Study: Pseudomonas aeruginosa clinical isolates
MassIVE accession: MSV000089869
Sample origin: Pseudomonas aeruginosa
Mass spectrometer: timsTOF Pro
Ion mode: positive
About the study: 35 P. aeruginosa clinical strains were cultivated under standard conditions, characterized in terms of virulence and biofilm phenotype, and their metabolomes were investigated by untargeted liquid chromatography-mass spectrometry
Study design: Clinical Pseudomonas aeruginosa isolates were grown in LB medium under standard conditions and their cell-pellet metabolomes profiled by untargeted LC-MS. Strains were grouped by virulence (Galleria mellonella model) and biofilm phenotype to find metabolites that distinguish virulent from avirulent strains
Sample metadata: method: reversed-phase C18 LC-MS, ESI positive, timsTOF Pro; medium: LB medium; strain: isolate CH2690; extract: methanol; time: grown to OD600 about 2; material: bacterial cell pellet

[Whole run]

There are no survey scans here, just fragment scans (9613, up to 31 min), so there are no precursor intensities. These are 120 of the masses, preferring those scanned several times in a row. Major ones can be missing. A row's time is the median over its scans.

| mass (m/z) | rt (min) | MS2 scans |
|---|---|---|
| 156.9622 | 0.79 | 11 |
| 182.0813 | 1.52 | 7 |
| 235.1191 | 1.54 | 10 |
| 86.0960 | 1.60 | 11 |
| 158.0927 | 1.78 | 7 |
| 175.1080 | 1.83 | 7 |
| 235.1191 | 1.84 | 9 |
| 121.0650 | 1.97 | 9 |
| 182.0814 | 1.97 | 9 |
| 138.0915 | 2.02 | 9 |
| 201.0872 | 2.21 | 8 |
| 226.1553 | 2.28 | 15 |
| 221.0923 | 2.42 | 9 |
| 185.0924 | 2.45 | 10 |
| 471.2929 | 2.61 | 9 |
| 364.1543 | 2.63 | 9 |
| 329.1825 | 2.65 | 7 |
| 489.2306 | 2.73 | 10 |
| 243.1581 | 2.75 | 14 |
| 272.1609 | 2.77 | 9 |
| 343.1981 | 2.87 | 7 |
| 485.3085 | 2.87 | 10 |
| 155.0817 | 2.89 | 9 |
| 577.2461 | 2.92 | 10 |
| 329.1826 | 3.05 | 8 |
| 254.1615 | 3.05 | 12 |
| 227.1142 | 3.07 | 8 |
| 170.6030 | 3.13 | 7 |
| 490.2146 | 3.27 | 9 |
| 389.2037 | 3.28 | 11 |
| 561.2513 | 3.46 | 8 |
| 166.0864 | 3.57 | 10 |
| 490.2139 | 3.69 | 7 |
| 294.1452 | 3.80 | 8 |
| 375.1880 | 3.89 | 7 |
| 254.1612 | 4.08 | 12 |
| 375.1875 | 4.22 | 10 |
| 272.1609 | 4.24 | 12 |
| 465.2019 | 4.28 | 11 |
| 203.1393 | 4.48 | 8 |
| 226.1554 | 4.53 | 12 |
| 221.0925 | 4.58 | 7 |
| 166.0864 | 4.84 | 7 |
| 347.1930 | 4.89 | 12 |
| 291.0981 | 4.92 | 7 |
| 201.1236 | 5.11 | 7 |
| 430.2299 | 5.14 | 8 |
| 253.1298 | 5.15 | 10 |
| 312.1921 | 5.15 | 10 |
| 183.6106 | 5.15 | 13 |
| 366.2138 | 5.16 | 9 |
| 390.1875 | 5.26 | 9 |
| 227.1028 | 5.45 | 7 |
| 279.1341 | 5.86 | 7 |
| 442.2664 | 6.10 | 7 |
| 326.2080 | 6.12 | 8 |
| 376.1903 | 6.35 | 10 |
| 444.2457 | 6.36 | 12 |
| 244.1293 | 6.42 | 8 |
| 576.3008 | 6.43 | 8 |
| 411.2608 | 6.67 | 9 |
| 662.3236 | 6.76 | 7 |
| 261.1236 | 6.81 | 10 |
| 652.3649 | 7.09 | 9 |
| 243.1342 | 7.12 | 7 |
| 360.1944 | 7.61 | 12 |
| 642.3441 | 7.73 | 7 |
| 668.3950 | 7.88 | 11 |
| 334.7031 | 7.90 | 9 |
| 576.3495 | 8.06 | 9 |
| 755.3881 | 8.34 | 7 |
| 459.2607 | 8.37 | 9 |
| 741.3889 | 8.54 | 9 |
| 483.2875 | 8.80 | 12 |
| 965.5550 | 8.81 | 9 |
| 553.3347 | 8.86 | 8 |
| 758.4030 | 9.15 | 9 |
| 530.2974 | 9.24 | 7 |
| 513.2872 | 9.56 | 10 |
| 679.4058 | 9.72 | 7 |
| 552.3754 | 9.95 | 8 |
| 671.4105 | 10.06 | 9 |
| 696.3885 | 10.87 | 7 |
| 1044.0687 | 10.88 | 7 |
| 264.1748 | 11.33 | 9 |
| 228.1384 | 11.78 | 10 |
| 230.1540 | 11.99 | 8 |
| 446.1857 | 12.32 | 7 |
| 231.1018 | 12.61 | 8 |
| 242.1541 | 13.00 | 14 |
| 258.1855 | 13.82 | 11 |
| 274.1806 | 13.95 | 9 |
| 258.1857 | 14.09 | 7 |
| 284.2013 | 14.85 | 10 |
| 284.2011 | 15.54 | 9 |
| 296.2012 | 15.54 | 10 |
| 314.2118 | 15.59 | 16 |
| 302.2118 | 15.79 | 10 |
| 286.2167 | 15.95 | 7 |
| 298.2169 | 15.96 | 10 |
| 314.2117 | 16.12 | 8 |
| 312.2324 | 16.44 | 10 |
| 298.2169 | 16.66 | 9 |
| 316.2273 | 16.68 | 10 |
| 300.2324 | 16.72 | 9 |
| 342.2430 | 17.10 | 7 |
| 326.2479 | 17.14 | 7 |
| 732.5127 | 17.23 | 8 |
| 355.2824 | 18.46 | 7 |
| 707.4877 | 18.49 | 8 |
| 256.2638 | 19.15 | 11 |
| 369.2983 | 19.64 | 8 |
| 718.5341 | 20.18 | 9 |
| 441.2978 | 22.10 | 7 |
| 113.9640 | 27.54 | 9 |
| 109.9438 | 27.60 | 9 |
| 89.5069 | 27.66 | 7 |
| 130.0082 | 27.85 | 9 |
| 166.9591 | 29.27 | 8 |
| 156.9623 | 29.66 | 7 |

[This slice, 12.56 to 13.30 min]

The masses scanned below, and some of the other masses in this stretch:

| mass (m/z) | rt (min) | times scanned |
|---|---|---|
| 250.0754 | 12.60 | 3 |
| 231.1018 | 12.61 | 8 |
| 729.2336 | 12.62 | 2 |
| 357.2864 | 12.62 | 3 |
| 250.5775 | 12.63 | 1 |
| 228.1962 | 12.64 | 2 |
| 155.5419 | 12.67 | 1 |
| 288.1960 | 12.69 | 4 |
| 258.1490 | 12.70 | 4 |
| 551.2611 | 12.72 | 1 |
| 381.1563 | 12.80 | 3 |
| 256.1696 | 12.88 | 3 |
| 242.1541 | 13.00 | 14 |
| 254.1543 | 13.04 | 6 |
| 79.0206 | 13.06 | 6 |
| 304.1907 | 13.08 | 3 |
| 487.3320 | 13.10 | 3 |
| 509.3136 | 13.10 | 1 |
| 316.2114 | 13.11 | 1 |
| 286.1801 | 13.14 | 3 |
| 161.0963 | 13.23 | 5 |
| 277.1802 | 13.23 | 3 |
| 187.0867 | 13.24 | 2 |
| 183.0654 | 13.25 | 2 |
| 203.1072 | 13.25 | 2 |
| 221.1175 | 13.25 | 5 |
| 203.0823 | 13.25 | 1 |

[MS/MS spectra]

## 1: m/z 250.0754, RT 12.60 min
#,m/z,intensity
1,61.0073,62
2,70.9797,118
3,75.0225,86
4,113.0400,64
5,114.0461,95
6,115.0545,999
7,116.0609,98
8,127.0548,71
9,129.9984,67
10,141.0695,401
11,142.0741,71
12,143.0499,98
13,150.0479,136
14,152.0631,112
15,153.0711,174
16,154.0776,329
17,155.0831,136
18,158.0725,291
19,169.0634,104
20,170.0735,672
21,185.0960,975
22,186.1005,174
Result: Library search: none. No confident formula. Low-mass fragments fit 141.0695 C11H9+, 127.0548 C10H7+, 115.0545 C9H7+.

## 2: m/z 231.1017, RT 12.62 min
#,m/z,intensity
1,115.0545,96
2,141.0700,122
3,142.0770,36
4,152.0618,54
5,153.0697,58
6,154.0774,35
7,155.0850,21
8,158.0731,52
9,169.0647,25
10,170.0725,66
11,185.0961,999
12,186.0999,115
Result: Likely formula C14H14O3 ([M+H]+, ion C14H15O3+). Likely class: Naphthalenes.
Fragment ions:
- m/z 115.0545 C9H7+
- m/z 141.0700 C11H9+
- m/z 153.0697 C12H9+
- m/z 185.0961 C13H13O+

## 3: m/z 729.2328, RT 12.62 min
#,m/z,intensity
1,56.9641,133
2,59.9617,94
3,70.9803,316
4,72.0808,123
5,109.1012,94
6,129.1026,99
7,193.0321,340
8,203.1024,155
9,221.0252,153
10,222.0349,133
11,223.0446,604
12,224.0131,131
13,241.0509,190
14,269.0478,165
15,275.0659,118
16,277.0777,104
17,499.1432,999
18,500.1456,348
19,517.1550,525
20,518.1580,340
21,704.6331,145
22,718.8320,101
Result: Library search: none. No confident formula. Low-mass fragments fit 129.1026 C6H13N2O+, 109.1012 C8H13+, 72.0808 C4H10N+.

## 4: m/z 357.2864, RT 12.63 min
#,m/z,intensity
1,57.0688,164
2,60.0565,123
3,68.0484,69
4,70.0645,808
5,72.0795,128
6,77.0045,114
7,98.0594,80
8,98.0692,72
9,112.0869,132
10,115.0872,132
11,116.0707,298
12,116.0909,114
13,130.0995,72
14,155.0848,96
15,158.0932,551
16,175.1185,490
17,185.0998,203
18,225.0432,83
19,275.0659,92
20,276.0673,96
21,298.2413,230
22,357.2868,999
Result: [M+H]+ of C18H36N4O3; a weak lead is Arg-C12:0, CCCCCCCCCCCC(=O)NC(CCCNC(=N)N)C(=O)O or something close to it. Likely class: Carboxylic acids and derivatives.
Fragment ions:
- m/z 70.0645 C4H8N+
- m/z 98.0594 C5H8NO+
- m/z 112.0869 C5H10N3+
- m/z 115.0872 C5H11N2O+
- m/z 116.0707 C5H10NO2+
- m/z 155.0848 C12H11+
- m/z 158.0932 C6H12N3O2+
- m/z 175.1185 C6H15N4O2+
- m/z 357.2868 C18H37N4O3+ (precursor)

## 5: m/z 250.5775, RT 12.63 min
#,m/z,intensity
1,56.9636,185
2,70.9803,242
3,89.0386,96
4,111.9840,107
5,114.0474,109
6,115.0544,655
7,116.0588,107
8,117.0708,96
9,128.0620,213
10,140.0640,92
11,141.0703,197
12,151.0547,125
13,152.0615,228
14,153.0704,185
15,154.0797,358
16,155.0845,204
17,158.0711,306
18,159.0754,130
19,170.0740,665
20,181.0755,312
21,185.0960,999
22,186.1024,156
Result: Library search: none. No confident formula.

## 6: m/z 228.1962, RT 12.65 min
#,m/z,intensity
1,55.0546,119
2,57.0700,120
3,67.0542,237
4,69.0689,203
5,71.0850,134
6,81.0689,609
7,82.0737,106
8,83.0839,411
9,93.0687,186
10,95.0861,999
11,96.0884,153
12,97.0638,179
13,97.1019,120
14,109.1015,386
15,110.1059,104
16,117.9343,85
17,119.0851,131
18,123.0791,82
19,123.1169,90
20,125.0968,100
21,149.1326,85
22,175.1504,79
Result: Ion formula C13H26NO2+; adduct and structure open.
Fragment ions:
- m/z 55.0546 C4H7+
- m/z 57.0700 C4H9+
- m/z 67.0542 C5H7+
- m/z 71.0850 C5H11+
- m/z 95.0861 C7H11+
- m/z 97.1019 C7H13+
- m/z 109.1015 C8H13+
- m/z 119.0851 C9H11+
- m/z 123.1169 C9H15+
- m/z 125.0968 C8H13O+
- m/z 149.1326 C11H17+

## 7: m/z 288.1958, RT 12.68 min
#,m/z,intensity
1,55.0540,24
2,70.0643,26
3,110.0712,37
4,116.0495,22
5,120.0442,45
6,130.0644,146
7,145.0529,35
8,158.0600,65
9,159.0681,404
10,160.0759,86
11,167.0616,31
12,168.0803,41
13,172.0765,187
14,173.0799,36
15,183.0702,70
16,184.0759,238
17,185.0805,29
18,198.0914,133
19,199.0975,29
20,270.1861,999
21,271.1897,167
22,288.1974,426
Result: Ion formula C18H26NO2+; adduct and structure open. A better scan would help confirm this.
Fragment ions:
- m/z 120.0442 C7H6NO+
- m/z 130.0644 C9H8N+
- m/z 158.0600 C10H8NO+
- m/z 159.0681 C10H9NO+•
- m/z 160.0759 C10H10NO+
- m/z 172.0765 C11H10NO+
- m/z 270.1861 C18H24NO+
- m/z 288.1974 C18H26NO2+ (precursor)

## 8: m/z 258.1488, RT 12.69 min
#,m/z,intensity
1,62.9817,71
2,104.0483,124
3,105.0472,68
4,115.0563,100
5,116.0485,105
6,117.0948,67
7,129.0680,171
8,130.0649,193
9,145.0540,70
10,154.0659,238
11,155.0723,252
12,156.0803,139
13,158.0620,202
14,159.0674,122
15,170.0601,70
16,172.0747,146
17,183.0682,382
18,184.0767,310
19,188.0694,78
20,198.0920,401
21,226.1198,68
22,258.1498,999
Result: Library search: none. Tentative formulas, best first: C16H20NO2+ 0.91. Top candidate: [M+H]+ of C16H19NO2. Assuming C16H20NO2+: fragment formulas: 198.0920 C13H12NO+, 184.0767 C12H10NO+, 170.0601 C11H8NO+, 156.0803 C11H10N+, 154.0659 C11H8N+, 130.0649 C9H8N+.

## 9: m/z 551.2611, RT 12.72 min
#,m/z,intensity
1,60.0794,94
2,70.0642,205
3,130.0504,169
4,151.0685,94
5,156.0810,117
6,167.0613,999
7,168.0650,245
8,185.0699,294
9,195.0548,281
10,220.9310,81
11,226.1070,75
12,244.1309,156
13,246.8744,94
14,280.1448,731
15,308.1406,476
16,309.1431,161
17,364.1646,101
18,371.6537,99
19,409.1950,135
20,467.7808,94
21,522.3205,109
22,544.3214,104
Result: Likely formula C28H34N6O6 ([M+H]+, ion C28H35N6O6+).
Fragment ions:
- m/z 70.0642 C4H8N+
- m/z 130.0504 C5H8NO3+
- m/z 156.0810 C11H10N+
- m/z 167.0613 C11H7N2+
- m/z 185.0699 C9H7N5+•
- m/z 195.0548 C12H7N2O+
- m/z 226.1070 C11H16NO4+
- m/z 280.1448 C17H18N3O+
- m/z 308.1406 C18H18N3O2+
- m/z 409.1950 C18H27N5O6+•

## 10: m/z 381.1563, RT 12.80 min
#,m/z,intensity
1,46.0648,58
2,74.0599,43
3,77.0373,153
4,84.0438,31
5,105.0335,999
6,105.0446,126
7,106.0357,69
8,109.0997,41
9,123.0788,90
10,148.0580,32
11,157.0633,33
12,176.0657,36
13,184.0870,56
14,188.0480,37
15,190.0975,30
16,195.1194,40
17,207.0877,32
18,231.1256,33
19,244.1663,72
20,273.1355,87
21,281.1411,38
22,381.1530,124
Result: Ion formula probably C20H21N4O4+.
Fragment ions:
- m/z 46.0648 C2H8N+
- m/z 74.0599 C3H8NO+
- m/z 105.0335 C7H5O+
- m/z 105.0446 C6H5N2+
- m/z 184.0870 C11H10N3+
- m/z 273.1355 C14H17N4O2+
- m/z 381.1530 C20H21N4O4+ (precursor)

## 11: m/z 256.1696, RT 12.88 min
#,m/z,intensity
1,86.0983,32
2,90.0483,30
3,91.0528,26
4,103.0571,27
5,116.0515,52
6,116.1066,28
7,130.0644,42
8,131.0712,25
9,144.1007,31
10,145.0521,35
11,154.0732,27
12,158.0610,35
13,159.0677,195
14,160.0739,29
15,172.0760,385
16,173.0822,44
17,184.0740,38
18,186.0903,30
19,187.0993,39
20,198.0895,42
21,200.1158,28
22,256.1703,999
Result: Ion formula C17H22NO+; adduct and structure open. Likely class: Quinolines and derivatives.
Fragment ions:
- m/z 116.1066 C6H14NO+
- m/z 130.0644 C9H8N+
- m/z 158.0610 C10H8NO+
- m/z 159.0677 C10H9NO+•
- m/z 172.0760 C11H10NO+
- m/z 187.0993 C12H13NO+•
- m/z 256.1703 C17H22NO+ (precursor)

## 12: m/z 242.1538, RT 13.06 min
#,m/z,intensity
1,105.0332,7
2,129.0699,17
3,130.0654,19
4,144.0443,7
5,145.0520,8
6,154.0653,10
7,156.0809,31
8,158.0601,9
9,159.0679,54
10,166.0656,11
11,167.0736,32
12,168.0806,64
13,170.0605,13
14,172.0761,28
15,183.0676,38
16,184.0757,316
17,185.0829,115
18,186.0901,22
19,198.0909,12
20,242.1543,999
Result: The ion is best explained as C16H20NO+.
Fragment ions:
- m/z 129.0699 C10H9+
- m/z 130.0654 C9H8N+
- m/z 156.0809 C11H10N+
- m/z 159.0679 C10H9NO+•
- m/z 167.0736 C12H9N+•
- m/z 168.0806 C12H10N+
- m/z 170.0605 C11H8NO+
- m/z 172.0761 C11H10NO+
- m/z 184.0757 C12H10NO+
- m/z 185.0829 C12H11NO+•
- m/z 242.1543 C16H20NO+ (precursor)

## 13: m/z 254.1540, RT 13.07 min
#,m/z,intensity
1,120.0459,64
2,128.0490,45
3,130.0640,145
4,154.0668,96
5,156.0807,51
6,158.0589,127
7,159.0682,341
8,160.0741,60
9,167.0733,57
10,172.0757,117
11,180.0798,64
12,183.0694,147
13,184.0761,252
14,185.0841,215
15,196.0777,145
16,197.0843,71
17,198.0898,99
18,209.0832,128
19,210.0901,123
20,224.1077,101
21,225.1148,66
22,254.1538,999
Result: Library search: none. Tentative formulas, best first: C17H20NO+ 0.83. Top candidate: [M+H]+ of C17H19NO. Assuming C17H20NO+: fragments: 224.1077 C15H14NO+, 184.0761 C12H10NO+, 172.0757 C11H10NO+, 156.0807 C11H10N+, 128.0490 C9H6N+.

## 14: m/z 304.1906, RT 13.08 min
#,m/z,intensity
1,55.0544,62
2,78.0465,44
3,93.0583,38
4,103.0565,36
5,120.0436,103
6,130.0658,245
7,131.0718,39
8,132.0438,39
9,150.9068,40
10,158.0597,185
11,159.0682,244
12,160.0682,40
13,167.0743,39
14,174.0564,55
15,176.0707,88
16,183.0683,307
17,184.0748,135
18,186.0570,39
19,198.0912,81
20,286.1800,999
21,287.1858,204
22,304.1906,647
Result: Ion formula C18H26NO3+; adduct and structure open. Likely class: Quinolines and derivatives.
Fragment ions:
- m/z 55.0544 C4H7+
- m/z 120.0436 C7H6NO+
- m/z 130.0658 C9H8N+
- m/z 158.0597 C10H8NO+
- m/z 159.0682 C10H9NO+•
- m/z 176.0707 C10H10NO2+
- m/z 286.1800 C18H24NO2+
- m/z 304.1906 C18H26NO3+ (precursor)

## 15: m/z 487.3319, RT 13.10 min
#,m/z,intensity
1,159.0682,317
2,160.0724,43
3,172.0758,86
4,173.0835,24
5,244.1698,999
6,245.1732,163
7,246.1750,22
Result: Ion formula C32H43N2O2+; adduct and structure open. Likely class: Quinolines and derivatives.
Fragment ions:
- m/z 159.0682 C10H9NO+•
- m/z 172.0758 C11H10NO+
- m/z 244.1698 C16H22NO+

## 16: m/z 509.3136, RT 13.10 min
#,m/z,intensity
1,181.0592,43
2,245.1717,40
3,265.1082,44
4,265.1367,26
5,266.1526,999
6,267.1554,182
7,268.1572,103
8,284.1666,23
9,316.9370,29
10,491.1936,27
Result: Ion formula C32H42N2NaO2+; adduct and structure open. This ion alone may not settle the call.
Fragment ions:
- m/z 266.1526 C16H21NNaO+

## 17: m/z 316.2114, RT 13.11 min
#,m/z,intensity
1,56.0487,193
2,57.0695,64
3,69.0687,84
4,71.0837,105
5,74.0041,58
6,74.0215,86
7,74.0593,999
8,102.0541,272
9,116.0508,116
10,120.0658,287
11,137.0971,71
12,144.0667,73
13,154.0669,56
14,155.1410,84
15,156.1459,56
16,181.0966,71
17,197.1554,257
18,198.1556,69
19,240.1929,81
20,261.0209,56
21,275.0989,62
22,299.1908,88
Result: Ion formula probably C16H30NO5+. This ion alone may not settle the call.
Fragment ions:
- m/z 56.0487 C3H6N+
- m/z 57.0695 C4H9+
- m/z 74.0593 C3H8NO+
- m/z 102.0541 C4H8NO2+
- m/z 120.0658 C4H10NO3+
- m/z 137.0971 C9H13O+

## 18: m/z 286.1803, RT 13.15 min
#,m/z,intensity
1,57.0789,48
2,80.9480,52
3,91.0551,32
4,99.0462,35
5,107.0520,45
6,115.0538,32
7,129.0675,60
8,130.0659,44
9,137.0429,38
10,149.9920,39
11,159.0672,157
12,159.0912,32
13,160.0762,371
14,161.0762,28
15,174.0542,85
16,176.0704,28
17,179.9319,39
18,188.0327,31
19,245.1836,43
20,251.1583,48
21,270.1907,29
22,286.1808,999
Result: Likely formula C18H23NO2 ([M+H]+, ion C18H24NO2+).
Fragment ions:
- m/z 91.0551 C7H7+
- m/z 115.0538 C9H7+
- m/z 130.0659 C9H8N+
- m/z 159.0672 C10H9NO+•
- m/z 160.0762 C10H10NO+
- m/z 174.0542 C10H8NO2+
- m/z 176.0704 C10H10NO2+
- m/z 286.1808 C18H24NO2+ (precursor)

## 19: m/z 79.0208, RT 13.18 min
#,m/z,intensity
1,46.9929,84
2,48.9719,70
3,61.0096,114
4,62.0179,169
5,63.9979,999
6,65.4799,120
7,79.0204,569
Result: [M+H]+ of C2H6OS, probably Dimethyl sulfoxide, C[S+](C)[O-].
Chance of each structure for C2H6OS [M+H]+:
- Dimethyl sulfoxide, C[S+](C)[O-] (78%)
- other (22%)

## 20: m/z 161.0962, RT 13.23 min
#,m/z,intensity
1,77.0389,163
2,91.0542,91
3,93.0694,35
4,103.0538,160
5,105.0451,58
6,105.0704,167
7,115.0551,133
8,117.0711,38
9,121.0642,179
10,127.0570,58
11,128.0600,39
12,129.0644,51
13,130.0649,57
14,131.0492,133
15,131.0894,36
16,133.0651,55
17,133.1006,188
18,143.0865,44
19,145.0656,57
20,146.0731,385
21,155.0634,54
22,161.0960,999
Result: Ion formula C11H13O+; adduct and structure open.
Fragment ions:
- m/z 77.0389 C6H5+
- m/z 91.0542 C7H7+
- m/z 93.0694 C7H9+
- m/z 103.0538 C8H7+
- m/z 105.0704 C8H9+
- m/z 115.0551 C9H7+
- m/z 121.0642 C8H9O+
- m/z 131.0492 C9H7O+
- m/z 133.0651 C9H9O+
- m/z 133.1006 C10H13+
- m/z 143.0865 C11H11+
- m/z 145.0656 C10H9O+
- m/z 146.0731 C10H10O+•
- m/z 161.0960 C11H13O+ (precursor)

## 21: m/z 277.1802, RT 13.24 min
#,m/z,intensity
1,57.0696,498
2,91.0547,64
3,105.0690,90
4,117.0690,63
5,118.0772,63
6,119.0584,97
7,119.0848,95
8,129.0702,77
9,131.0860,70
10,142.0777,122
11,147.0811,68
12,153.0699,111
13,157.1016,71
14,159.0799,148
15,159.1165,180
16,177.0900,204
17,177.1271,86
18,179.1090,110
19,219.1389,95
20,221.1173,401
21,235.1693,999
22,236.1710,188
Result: Likely formula C17H24O3 ([M+H]+, ion C17H25O3+).
Fragment ions:
- m/z 57.0696 C4H9+
- m/z 91.0547 C7H7+
- m/z 119.0848 C9H11+
- m/z 129.0702 C10H9+
- m/z 131.0860 C10H11+
- m/z 142.0777 C11H10+•
- m/z 147.0811 C10H11O+
- m/z 157.1016 C12H13+
- m/z 159.0799 C11H11O+
- m/z 159.1165 C12H15+
- m/z 177.1271 C12H17O+
- m/z 219.1389 C14H19O2+
- m/z 221.1173 C13H17O3+
- m/z 235.1693 C15H23O2+
Chance of each structure for C17H24O3 [M+H]+:
- (2,6-ditert-butyl-4-formylphenyl) acetate, CC(=O)Oc1c(C(C)(C)C)cc(C=O)cc1C(C)(C)C (15%)
- other (85%)

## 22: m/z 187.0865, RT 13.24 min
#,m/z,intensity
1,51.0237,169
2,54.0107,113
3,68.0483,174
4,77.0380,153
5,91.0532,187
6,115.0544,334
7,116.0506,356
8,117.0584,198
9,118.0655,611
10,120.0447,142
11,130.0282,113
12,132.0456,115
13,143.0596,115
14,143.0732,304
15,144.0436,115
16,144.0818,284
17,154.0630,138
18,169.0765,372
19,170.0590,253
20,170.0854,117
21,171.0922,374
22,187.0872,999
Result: Tentatively Deoxyvasicinone, O=c1c2ccccc2nc2n1CCC2 (C11H10N2O, [M+H]+). A better scan would help confirm this.
Fragment ions:
- m/z 51.0237 C4H3+
- m/z 77.0380 C6H5+
- m/z 115.0544 C9H7+
- m/z 117.0584 C8H7N+•
- m/z 118.0655 C8H8N+
- m/z 120.0447 C7H6NO+
- m/z 143.0596 C9H7N2+
- m/z 143.0732 C10H9N+•
- m/z 144.0436 C9H6NO+
- m/z 144.0818 C10H10N+
- m/z 169.0765 C11H9N2+
- m/z 187.0872 C11H11N2O+ (precursor)
Chance of each structure for C11H10N2O [M+H]+:
- Deoxyvasicinone, O=c1c2ccccc2nc2n1CCC2 (54%)
- 2,3-dihydro-1H-pyrrolo[1,2-a]quinazolin-5-one, O=c1nc2n(c3ccccc13)CCC2 (3%)
- other (43%)

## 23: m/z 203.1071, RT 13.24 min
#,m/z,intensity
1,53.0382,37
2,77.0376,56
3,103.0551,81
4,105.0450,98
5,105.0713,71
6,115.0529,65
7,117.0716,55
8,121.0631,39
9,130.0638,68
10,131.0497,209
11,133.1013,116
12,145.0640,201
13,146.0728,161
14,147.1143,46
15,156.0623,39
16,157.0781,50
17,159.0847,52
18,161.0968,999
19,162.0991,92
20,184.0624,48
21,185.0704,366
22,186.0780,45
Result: Ion formula C13H15O2+; adduct and structure open.
Fragment ions:
- m/z 103.0551 C8H7+
- m/z 131.0497 C9H7O+
- m/z 133.1013 C10H13+
- m/z 145.0640 C10H9O+
- m/z 146.0728 C10H10O+•
- m/z 161.0968 C11H13O+
Chance of each structure for C13H14O2 [M+H]+:
- CC(=O)c1ccc2c(c1)C=CC(C)(C)O2 (10%)
- octadecanoyl-[ACP], C=C(C)C1Cc2cc(C(C)=O)ccc2O1 (8%)
- other (82%)

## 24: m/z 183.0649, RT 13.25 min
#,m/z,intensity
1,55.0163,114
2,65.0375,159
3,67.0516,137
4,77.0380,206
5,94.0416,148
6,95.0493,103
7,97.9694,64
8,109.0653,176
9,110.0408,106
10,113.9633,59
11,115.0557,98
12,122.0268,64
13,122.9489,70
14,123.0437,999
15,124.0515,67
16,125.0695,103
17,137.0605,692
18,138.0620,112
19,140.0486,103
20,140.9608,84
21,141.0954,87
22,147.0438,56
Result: Ion formula C9H11O4+; adduct and structure open.
Fragment ions:
- m/z 77.0380 C6H5+
- m/z 94.0416 C6H6O+•
- m/z 95.0493 C6H7O+
- m/z 109.0653 C7H9O+
- m/z 123.0437 C7H7O2+
- m/z 137.0605 C8H9O2+
- m/z 147.0438 C9H7O2+

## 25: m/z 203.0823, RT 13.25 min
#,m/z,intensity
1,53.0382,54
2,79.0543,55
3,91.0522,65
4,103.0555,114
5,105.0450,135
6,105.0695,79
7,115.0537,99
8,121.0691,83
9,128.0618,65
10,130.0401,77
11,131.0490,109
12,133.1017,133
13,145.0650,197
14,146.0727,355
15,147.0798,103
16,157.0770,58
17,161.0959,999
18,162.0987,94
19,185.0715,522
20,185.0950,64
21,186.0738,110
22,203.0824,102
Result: Ion formula C11H11N2O2+; adduct and structure open.
Fragment ions:
- m/z 53.0382 C4H5+
- m/z 79.0543 C6H7+
- m/z 105.0450 C6H5N2+
- m/z 105.0695 C8H9+
- m/z 115.0537 C9H7+
- m/z 131.0490 C9H7O+
- m/z 145.0650 C10H9O+
- m/z 146.0727 C10H10O+•
- m/z 147.0798 C10H11O+
- m/z 157.0770 C10H9N2+
- m/z 185.0715 C11H9N2O+
- m/z 203.0824 C11H11N2O2+ (precursor)

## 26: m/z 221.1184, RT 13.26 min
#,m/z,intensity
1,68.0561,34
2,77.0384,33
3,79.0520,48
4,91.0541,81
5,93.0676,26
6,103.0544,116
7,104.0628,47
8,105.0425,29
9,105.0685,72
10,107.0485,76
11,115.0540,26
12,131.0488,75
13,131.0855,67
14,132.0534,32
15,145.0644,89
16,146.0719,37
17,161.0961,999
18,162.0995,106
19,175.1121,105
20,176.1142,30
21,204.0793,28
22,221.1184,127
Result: Likely formula C13H16O3 ([M+H]+, ion C13H17O3+).
Fragment ions:
- m/z 91.0541 C7H7+
- m/z 103.0544 C8H7+
- m/z 107.0485 C7H7O+
- m/z 131.0488 C9H7O+
- m/z 131.0855 C10H11+
- m/z 145.0644 C10H9O+
- m/z 161.0961 C11H13O+
- m/z 175.1121 C12H15O+
- m/z 221.1184 C13H17O3+ (precursor)

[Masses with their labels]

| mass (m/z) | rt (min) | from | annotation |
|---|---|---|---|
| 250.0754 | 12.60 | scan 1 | unknown |
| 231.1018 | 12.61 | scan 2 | probably C14H14O3 [M+H]+ |
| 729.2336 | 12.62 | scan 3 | unknown |
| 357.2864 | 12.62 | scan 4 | tentatively Arg-C12:0 or an isomer, C18H36N4O3 [M+H]+ |
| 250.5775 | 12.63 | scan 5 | unknown |
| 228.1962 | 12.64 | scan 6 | C13H26NO2+ |
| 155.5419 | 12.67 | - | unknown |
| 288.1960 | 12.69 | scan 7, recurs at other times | probably C18H26NO2+ (perhaps background, or a peak's tail) |
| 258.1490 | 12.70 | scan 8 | unknown |
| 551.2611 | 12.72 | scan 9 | probably C28H34N6O6 [M+H]+ |
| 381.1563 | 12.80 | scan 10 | tentatively C20H21N4O4+ |
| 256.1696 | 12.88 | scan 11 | C17H22NO+ |
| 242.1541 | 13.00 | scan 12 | C16H20NO+ |
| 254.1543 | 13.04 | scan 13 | unknown |
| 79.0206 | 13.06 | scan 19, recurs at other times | likely Dimethyl sulfoxide, C2H6OS [M+H]+, usually a lab contaminant (perhaps background, or a peak's tail) |
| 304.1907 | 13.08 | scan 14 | C18H26NO3+ |
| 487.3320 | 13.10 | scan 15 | C32H43N2O2+ |
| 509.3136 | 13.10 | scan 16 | probably C32H42N2NaO2+ |
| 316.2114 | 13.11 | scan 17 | tentatively C16H30NO5+ |
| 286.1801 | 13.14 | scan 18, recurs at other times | probably C18H23NO2 [M+H]+ (perhaps background, or a peak's tail) |
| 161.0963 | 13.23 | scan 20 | C11H13O+ |
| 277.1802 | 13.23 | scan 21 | probably C17H24O3 [M+H]+ |
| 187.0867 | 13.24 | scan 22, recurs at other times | tentatively Deoxyvasicinone, C11H10N2O [M+H]+ (perhaps background, or a peak's tail) |
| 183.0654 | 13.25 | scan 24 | C9H11O4+ |
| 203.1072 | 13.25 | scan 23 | C13H15O2+ |
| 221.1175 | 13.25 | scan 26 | probably C13H16O3 [M+H]+ |
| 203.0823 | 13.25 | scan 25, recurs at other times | C11H11N2O2+ (perhaps background, or a peak's tail) |